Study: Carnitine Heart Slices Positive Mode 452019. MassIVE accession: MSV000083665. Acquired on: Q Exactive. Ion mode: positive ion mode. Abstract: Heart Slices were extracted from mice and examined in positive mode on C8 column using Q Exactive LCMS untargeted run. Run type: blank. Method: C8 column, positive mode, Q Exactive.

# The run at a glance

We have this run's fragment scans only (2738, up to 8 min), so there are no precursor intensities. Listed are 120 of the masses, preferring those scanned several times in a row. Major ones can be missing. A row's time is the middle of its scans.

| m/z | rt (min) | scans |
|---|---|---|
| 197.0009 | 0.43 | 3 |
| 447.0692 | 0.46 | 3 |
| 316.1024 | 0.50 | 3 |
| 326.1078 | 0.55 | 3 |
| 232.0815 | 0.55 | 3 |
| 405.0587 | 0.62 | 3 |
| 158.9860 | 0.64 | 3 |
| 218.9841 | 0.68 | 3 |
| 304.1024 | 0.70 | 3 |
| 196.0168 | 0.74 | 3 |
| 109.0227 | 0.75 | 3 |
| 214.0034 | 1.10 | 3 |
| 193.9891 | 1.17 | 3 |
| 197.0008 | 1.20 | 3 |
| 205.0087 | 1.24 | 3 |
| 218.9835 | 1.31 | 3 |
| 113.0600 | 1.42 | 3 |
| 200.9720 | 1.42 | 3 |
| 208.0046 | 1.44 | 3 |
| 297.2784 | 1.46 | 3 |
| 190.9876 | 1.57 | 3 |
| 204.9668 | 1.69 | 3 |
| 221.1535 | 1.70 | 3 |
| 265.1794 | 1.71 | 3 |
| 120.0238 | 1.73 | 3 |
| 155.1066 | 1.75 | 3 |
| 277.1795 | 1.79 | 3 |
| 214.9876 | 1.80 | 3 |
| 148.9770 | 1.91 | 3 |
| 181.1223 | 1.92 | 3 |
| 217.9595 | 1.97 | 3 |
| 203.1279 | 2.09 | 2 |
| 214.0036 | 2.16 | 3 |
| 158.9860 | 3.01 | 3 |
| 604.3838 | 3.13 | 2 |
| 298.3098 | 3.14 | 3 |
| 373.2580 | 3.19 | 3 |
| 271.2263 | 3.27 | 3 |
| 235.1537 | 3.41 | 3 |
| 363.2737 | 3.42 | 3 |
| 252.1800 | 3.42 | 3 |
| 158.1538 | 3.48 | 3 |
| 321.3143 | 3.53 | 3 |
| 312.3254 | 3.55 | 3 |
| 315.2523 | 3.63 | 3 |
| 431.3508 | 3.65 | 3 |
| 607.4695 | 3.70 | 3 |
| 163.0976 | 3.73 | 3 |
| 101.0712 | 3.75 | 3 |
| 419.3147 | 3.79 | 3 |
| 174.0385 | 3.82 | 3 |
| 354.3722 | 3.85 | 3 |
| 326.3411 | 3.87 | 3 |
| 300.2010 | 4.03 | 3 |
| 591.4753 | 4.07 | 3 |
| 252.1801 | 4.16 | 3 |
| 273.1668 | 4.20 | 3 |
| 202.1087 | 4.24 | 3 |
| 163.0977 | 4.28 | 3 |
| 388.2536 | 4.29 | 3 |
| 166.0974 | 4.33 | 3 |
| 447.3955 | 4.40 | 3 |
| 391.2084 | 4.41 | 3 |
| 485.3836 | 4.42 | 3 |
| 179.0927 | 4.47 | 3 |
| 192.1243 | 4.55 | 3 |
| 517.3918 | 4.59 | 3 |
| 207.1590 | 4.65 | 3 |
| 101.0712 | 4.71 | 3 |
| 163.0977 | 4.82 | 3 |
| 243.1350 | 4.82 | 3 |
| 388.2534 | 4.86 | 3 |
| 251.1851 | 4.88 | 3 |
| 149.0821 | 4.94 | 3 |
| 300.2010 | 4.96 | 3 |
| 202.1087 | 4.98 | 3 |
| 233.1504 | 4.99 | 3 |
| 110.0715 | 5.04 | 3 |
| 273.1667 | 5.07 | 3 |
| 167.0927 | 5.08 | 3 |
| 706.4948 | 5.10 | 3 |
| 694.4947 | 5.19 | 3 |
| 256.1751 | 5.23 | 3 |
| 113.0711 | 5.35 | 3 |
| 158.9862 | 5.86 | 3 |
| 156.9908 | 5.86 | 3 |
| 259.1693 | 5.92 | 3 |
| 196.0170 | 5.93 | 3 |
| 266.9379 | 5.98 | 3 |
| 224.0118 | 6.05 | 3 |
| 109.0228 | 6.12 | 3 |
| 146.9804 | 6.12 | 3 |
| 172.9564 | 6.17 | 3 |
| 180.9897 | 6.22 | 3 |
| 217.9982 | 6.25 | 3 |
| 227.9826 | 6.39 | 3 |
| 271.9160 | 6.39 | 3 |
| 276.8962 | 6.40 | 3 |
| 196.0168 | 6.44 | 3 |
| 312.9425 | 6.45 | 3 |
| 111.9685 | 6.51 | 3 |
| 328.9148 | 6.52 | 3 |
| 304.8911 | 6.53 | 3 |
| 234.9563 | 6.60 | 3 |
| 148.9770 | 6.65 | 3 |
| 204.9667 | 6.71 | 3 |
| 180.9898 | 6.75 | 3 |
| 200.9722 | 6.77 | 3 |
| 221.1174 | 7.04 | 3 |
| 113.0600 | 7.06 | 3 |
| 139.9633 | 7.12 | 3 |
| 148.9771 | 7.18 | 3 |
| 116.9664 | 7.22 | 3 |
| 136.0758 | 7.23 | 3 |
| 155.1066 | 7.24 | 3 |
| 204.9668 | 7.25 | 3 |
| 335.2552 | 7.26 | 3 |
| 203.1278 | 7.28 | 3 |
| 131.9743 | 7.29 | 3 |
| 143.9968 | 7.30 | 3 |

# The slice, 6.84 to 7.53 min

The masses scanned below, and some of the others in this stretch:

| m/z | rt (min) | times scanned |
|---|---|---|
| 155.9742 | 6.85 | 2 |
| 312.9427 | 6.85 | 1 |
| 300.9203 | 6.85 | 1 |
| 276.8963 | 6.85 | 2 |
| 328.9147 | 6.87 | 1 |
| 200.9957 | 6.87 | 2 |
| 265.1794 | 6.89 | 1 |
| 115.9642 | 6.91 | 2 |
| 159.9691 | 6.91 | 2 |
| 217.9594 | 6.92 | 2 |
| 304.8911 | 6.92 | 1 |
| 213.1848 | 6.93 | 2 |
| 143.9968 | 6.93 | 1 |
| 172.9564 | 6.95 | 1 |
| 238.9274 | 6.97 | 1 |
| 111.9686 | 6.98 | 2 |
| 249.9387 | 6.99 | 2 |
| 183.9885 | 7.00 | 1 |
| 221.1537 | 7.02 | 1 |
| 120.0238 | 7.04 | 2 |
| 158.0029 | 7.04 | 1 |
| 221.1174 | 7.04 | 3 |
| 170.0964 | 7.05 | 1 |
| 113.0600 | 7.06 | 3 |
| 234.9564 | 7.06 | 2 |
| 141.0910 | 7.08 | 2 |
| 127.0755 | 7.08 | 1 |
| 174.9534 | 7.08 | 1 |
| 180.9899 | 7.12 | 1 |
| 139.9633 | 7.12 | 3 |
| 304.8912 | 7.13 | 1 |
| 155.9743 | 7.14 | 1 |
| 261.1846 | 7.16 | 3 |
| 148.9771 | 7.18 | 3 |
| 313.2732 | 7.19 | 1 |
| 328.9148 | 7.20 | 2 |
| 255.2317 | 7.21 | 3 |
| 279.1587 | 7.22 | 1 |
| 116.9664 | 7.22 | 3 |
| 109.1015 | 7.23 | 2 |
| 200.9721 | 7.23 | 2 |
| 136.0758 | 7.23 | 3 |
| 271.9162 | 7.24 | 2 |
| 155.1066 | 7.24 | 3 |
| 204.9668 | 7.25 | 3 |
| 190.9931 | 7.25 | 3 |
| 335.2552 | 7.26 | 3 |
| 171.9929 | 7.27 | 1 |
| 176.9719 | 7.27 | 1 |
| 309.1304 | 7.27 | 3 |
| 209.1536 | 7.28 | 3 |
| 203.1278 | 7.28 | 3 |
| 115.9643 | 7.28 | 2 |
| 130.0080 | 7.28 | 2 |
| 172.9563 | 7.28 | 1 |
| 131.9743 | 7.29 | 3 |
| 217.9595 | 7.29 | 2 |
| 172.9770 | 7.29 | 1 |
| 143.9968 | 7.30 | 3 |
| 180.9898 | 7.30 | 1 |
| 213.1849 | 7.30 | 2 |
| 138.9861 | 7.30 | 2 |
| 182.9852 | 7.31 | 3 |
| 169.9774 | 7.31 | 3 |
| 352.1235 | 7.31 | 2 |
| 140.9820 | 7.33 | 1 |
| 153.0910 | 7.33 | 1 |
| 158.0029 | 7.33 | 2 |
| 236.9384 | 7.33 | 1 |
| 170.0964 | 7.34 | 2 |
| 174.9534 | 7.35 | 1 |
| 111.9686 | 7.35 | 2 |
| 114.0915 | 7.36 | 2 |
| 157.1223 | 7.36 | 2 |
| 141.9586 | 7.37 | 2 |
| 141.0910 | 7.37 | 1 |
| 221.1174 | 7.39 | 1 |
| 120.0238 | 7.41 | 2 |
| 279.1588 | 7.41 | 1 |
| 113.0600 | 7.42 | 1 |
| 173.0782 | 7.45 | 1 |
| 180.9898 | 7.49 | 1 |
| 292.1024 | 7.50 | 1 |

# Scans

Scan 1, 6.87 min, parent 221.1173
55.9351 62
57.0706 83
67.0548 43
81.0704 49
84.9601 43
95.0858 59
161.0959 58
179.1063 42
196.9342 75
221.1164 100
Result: Tentative composition C13H17O3+. (p = 0.65)

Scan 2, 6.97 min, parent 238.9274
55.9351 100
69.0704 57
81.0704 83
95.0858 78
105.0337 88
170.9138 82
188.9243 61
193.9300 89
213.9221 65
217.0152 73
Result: Not annotated.

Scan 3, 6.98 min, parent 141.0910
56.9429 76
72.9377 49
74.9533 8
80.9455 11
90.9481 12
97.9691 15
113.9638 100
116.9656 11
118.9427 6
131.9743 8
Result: Reads as inorganic or metal-containing ion. (p = 0.80)

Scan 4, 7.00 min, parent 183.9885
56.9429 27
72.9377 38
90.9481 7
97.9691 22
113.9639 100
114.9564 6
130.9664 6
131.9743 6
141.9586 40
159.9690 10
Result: Reads as inorganic or metal-containing ion. (p = 0.80)

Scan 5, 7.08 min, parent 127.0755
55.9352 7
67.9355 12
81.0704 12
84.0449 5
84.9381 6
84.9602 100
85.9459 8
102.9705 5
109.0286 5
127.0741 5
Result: Tentative composition C7H11O2+. This spectrum alone may not be enough to confirm it. Much of the strong signal is not assigned to this ion.

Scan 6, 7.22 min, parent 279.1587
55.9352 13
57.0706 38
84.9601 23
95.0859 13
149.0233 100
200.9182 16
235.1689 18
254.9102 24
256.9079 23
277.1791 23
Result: Fragments: 235.1689 C15H23O2+, 149.0233 C8H5O3+, 95.0859 C7H11+, 57.0706 C4H9+. The ion is C16H23O4+. (p = 1.00). Likely class: Benzene and substituted derivatives.
Chance of each structure for C16H22O4 [M+H]+:
Diisobutyl phthalate, CC(C)COC(=O)c1ccccc1C(=O)OCC(C)C (0.07)
Octyl hydrogen phthalate, CCCCCCCCOC(=O)c1ccccc1C(=O)O (0.06)
Dibutyl phthalate, CCCCOC(=O)c1ccccc1C(=O)OCCCC (0.05)
other (0.82)

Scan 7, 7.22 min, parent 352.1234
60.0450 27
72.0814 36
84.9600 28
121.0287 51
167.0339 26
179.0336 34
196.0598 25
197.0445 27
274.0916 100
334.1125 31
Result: Fragments: 334.1125 C13H20NO9+, 274.0916 C11H16NO7+, 179.0336 C9H7O4+, 121.0287 C7H5O2+, 72.0814 C4H10N+, 60.0450 C2H6NO+. Ion C13H22NO10+, likely [M+H]+ of C13H21NO10; structure open. (p = 0.95). Likely class: Organooxygen compounds.
Chance of each structure for C13H21NO10 [M+H]+:
N-Acetyl-9-O-acetylneuraminic acid, CC(=O)NC1C(O)CC(O)(C(=O)O)OC1C(O)C(O)COC(C)=O (0.10)
CC(=O)NC1C(OC(C)=O)CC(O)(C(=O)O)OC1C(O)C(O)CO (0.05)
7-O-Acetyl-N-acetylneuraminic acid, CC(=O)NC1C(O)CC(O)(C(=O)O)OC1C(OC(C)=O)C(O)CO (0.05)
CC(=O)N(C(C)=O)C1C(O)CC(O)(C(=O)O)OC1C(O)C(O)CO (0.03)
other (0.77)

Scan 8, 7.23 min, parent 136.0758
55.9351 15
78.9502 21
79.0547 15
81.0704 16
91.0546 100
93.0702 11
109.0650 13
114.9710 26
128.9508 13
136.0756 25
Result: Fragment formulas: 109.0650 C7H9O+, 91.0546 C7H7+, 81.0704 C6H9+, 79.0547 C6H7+. The ion is C8H10NO+. (p = 0.96)

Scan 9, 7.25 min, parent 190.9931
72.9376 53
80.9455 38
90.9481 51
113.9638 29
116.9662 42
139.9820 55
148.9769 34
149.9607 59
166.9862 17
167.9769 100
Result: Reads as inorganic or metal-containing ion. (p = 0.80)

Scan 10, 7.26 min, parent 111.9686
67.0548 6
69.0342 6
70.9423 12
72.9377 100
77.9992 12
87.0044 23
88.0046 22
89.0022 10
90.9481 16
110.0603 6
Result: Not annotated.

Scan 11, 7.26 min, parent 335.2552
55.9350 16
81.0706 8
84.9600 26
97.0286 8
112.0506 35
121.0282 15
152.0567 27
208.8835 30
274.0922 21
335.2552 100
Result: The ion is C19H36NaO3+. This ion alone may not settle the call.

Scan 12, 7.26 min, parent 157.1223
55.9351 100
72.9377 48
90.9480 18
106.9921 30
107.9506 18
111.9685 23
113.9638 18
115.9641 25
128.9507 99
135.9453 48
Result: Tentative composition C9H17O2+. This spectrum alone may not be enough to confirm it. Much of the strong signal is not assigned to this ion.

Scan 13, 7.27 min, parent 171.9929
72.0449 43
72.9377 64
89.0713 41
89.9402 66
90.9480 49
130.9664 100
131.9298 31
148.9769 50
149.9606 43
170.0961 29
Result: Reads as inorganic or metal-containing ion. (p = 0.65)

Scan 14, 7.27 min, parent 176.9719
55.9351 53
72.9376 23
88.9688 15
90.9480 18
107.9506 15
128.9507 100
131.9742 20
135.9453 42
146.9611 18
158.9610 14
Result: Reads as inorganic or metal-containing ion. (p = 0.80)

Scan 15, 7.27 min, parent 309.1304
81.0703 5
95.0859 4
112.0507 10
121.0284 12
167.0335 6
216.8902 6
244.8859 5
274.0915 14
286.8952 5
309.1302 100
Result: Tentative composition C11H21N2O8+. (p = 0.70)

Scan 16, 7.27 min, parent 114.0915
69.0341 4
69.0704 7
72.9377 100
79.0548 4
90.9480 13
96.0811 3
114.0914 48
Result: Tentative composition C6H12NO+. Much of the strong signal is not assigned to this ion.

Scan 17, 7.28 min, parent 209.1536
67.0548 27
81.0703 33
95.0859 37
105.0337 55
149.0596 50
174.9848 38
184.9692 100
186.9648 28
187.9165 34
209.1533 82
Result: Tentative composition C13H21O2+. This spectrum alone may not be enough to confirm it.

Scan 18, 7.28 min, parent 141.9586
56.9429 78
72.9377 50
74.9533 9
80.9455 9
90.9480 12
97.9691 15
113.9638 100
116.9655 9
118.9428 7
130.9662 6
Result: Reads as inorganic or metal-containing ion. (p = 0.80)

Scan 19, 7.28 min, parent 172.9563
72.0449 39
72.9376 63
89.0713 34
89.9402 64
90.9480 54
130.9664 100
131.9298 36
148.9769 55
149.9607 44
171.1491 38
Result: Reads as inorganic or metal-containing ion. (p = 0.80)

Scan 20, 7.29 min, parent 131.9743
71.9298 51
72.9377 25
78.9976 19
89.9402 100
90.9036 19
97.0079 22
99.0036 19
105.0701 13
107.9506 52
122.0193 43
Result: Reads as inorganic or metal-containing ion. A better scan would help confirm this. (p = 0.78)

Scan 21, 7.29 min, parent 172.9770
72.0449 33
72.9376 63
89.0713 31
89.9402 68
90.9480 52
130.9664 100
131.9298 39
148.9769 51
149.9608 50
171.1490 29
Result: Reads as inorganic or metal-containing ion. (p = 0.80)

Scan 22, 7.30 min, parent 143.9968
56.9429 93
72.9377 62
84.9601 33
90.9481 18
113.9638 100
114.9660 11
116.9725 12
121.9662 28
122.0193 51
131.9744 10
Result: Reads as inorganic or metal-containing ion. (p = 0.80)

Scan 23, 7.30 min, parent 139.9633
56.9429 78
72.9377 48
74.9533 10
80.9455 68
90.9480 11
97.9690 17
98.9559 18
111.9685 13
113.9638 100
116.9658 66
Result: Reads as inorganic or metal-containing ion. (p = 0.80)

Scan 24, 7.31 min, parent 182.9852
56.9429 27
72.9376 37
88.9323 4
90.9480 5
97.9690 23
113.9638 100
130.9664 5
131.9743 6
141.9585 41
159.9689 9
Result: Reads as inorganic or metal-containing ion. (p = 0.80)

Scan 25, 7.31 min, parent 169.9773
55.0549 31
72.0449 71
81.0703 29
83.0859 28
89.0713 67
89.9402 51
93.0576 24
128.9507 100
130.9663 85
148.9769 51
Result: Reads as inorganic or metal-containing ion. (p = 0.80)

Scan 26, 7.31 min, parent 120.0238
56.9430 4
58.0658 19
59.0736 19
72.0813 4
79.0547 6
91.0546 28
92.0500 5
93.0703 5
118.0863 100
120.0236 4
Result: Unassigned.

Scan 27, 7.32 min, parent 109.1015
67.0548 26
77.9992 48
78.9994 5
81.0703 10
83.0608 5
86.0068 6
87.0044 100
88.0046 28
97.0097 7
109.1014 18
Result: Tentative composition C8H13+. Possibly formed in the source. Much of the strong signal is not assigned to this ion.

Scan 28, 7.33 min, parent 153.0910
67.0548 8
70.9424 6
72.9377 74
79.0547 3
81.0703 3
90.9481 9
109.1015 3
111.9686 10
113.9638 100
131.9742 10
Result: Tentative composition C9H13O2+. Much of the strong signal is not assigned to this ion.

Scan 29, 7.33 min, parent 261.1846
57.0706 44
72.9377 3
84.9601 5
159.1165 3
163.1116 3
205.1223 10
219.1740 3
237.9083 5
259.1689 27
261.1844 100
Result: Ion C17H25O2+, likely [M+H]+ of C17H24O2; structure open. (p = 0.95)

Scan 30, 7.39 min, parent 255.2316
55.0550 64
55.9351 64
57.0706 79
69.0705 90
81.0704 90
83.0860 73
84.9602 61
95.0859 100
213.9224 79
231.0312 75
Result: The ion is C16H31O2+. (p = 1.00)

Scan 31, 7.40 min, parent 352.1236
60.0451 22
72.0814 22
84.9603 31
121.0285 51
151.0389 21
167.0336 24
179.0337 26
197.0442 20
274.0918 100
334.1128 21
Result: Ion C13H22NO10+, likely [M+H]+ of C13H21NO10; structure open. (p = 0.95).
Chance of each structure for C13H21NO10 [M+H]+:
N-Acetyl-9-O-acetylneuraminic acid, CC(=O)NC1C(O)CC(O)(C(=O)O)OC1C(O)C(O)COC(C)=O (0.10)
CC(=O)NC1C(OC(C)=O)CC(O)(C(=O)O)OC1C(O)C(O)CO (0.05)
7-O-Acetyl-N-acetylneuraminic acid, CC(=O)NC1C(O)CC(O)(C(=O)O)OC1C(OC(C)=O)C(O)CO (0.05)
CC(=O)N(C(C)=O)C1C(O)CC(O)(C(=O)O)OC1C(O)C(O)CO (0.03)
other (0.77)

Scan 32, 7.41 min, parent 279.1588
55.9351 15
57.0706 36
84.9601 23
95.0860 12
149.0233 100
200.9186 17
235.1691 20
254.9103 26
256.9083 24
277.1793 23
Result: The ion is C16H23O4+. (p = 1.00). Likely class: Benzene and substituted derivatives.
Chance of each structure for C16H22O4 [M+H]+:
Octyl hydrogen phthalate, CCCCCCCCOC(=O)c1ccccc1C(=O)O (0.10)
Diisobutyl phthalate, CC(C)COC(=O)c1ccccc1C(=O)OCC(C)C (0.05)
Dibutyl phthalate, CCCCOC(=O)c1ccccc1C(=O)OCCCC (0.04)
other (0.81)

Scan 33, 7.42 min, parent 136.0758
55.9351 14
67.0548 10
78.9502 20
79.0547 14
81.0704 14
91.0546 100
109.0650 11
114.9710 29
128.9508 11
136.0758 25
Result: The ion is C8H10NO+. (p = 0.96)

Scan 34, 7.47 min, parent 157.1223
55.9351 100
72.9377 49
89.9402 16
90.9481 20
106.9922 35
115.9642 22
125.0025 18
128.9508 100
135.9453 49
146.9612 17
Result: Tentative composition C9H17O2+. This spectrum alone may not be enough to confirm it. Much of the strong signal is not assigned to this ion.

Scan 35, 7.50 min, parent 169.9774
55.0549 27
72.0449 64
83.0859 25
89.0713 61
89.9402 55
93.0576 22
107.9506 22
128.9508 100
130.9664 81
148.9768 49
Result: Reads as inorganic or metal-containing ion. (p = 0.80)

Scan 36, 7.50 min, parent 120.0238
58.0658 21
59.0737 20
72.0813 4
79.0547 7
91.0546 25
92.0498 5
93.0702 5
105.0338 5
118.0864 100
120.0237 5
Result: No confident match or formula.

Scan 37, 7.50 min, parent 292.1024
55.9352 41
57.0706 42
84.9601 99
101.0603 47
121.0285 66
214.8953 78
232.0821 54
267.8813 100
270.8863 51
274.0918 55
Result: Peaks explained: 274.0918 C11H16NO7+, 232.0821 C9H14NO6+, 121.0285 C7H5O2+. Ion C11H18NO8+, likely [M+H]+ of C11H17NO8; structure open.

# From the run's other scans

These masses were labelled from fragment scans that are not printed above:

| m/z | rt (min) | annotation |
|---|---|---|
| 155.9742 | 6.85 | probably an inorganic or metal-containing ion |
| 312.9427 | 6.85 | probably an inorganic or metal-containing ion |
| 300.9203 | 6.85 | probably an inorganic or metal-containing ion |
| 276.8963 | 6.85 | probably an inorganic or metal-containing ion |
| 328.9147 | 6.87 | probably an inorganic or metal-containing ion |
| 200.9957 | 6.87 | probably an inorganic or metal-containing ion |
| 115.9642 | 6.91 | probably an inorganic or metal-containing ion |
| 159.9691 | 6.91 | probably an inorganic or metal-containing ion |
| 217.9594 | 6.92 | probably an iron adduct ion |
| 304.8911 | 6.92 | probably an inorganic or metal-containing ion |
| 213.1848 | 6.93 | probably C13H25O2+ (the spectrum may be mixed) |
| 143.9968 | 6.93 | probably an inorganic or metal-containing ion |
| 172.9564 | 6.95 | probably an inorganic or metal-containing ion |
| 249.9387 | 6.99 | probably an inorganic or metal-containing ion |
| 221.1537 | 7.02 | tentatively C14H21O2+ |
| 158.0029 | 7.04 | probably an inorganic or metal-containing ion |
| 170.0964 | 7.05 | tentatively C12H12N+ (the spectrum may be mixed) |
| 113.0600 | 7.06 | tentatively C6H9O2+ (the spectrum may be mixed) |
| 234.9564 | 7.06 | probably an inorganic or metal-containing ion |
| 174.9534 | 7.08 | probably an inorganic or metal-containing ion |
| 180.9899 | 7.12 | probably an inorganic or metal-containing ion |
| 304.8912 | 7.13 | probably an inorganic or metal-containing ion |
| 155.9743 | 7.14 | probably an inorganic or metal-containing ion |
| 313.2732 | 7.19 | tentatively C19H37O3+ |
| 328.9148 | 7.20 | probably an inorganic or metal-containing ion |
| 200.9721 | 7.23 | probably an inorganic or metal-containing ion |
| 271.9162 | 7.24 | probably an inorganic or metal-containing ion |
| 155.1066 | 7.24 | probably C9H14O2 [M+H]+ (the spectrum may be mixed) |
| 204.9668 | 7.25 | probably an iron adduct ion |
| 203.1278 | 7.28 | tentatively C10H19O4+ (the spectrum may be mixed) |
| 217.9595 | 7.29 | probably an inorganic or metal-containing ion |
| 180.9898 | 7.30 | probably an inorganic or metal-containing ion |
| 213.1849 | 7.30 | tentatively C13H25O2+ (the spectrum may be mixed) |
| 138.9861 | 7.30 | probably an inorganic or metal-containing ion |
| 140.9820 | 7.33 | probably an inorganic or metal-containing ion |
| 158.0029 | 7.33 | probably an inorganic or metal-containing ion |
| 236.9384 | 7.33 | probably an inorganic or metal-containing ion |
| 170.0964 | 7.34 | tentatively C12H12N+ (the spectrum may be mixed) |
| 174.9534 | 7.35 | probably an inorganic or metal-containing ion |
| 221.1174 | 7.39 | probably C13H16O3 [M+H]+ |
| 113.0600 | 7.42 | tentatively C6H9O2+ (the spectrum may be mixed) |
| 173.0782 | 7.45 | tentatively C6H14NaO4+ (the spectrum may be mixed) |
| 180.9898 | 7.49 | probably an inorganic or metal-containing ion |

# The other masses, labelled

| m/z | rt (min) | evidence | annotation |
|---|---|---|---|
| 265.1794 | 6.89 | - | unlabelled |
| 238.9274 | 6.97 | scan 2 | unlabelled |
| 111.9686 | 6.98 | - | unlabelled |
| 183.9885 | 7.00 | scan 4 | probably an inorganic or metal-containing ion |
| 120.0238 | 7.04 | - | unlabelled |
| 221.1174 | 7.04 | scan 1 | tentatively C13H17O3+ |
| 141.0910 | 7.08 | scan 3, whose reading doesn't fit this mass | unlabelled |
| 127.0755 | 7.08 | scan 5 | tentatively C7H11O2+ (the spectrum may be mixed) |
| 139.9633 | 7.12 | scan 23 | probably an inorganic or metal-containing ion |
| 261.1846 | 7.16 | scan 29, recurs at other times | probably C17H24O2 [M+H]+ (perhaps background, or a peak's tail) |
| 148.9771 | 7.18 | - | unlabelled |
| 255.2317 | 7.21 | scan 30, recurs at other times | C16H31O2+ (perhaps background, or a peak's tail) |
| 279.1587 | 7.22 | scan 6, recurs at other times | C16H23O4+ (perhaps background, or a peak's tail) |
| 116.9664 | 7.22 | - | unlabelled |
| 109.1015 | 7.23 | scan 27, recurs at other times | tentatively C8H13+ (the spectrum may be mixed) (perhaps background, or a peak's tail) |
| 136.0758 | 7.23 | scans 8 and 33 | C8H10NO+ |
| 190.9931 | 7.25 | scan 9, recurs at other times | probably an inorganic or metal-containing ion (perhaps background, or a peak's tail) |
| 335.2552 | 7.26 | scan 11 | probably C19H36NaO3+ |
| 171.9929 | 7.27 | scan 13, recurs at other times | probably an inorganic or metal-containing ion (perhaps background, or a peak's tail) |
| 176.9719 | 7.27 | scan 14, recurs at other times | probably an inorganic or metal-containing ion (perhaps background, or a peak's tail) |
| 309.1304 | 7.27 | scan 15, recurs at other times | tentatively C11H21N2O8+ (perhaps background, or a peak's tail) |
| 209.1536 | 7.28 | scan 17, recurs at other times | tentatively C13H21O2+ (perhaps background, or a peak's tail) |
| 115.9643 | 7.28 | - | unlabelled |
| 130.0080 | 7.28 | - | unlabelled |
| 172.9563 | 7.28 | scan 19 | probably an inorganic or metal-containing ion |
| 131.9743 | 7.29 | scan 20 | probably an inorganic or metal-containing ion |
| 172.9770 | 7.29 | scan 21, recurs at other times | probably an inorganic or metal-containing ion (perhaps background, or a peak's tail) |
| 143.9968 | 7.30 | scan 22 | probably an inorganic or metal-containing ion |
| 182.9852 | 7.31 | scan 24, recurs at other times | probably an inorganic or metal-containing ion (perhaps background, or a peak's tail) |
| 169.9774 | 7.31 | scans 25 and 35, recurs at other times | probably an inorganic or metal-containing ion (perhaps background, or a peak's tail) |
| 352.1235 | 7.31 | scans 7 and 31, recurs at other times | probably C13H21NO10 [M+H]+ (perhaps background, or a peak's tail) |
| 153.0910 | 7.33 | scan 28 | tentatively C9H13O2+ (the spectrum may be mixed) |
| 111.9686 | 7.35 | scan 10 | unlabelled |
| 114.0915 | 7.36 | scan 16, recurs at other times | tentatively C6H12NO+ (the spectrum may be mixed) (perhaps background, or a peak's tail) |
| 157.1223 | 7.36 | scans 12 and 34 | tentatively C9H17O2+ (the spectrum may be mixed) |
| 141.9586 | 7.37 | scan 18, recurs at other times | probably an inorganic or metal-containing ion (perhaps background, or a peak's tail) |
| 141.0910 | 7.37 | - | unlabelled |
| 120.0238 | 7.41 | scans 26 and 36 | unlabelled |
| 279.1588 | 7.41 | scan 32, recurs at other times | C16H23O4+ (perhaps background, or a peak's tail) |
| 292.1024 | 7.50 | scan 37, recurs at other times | probably C11H17NO8 [M+H]+ (perhaps background, or a peak's tail) |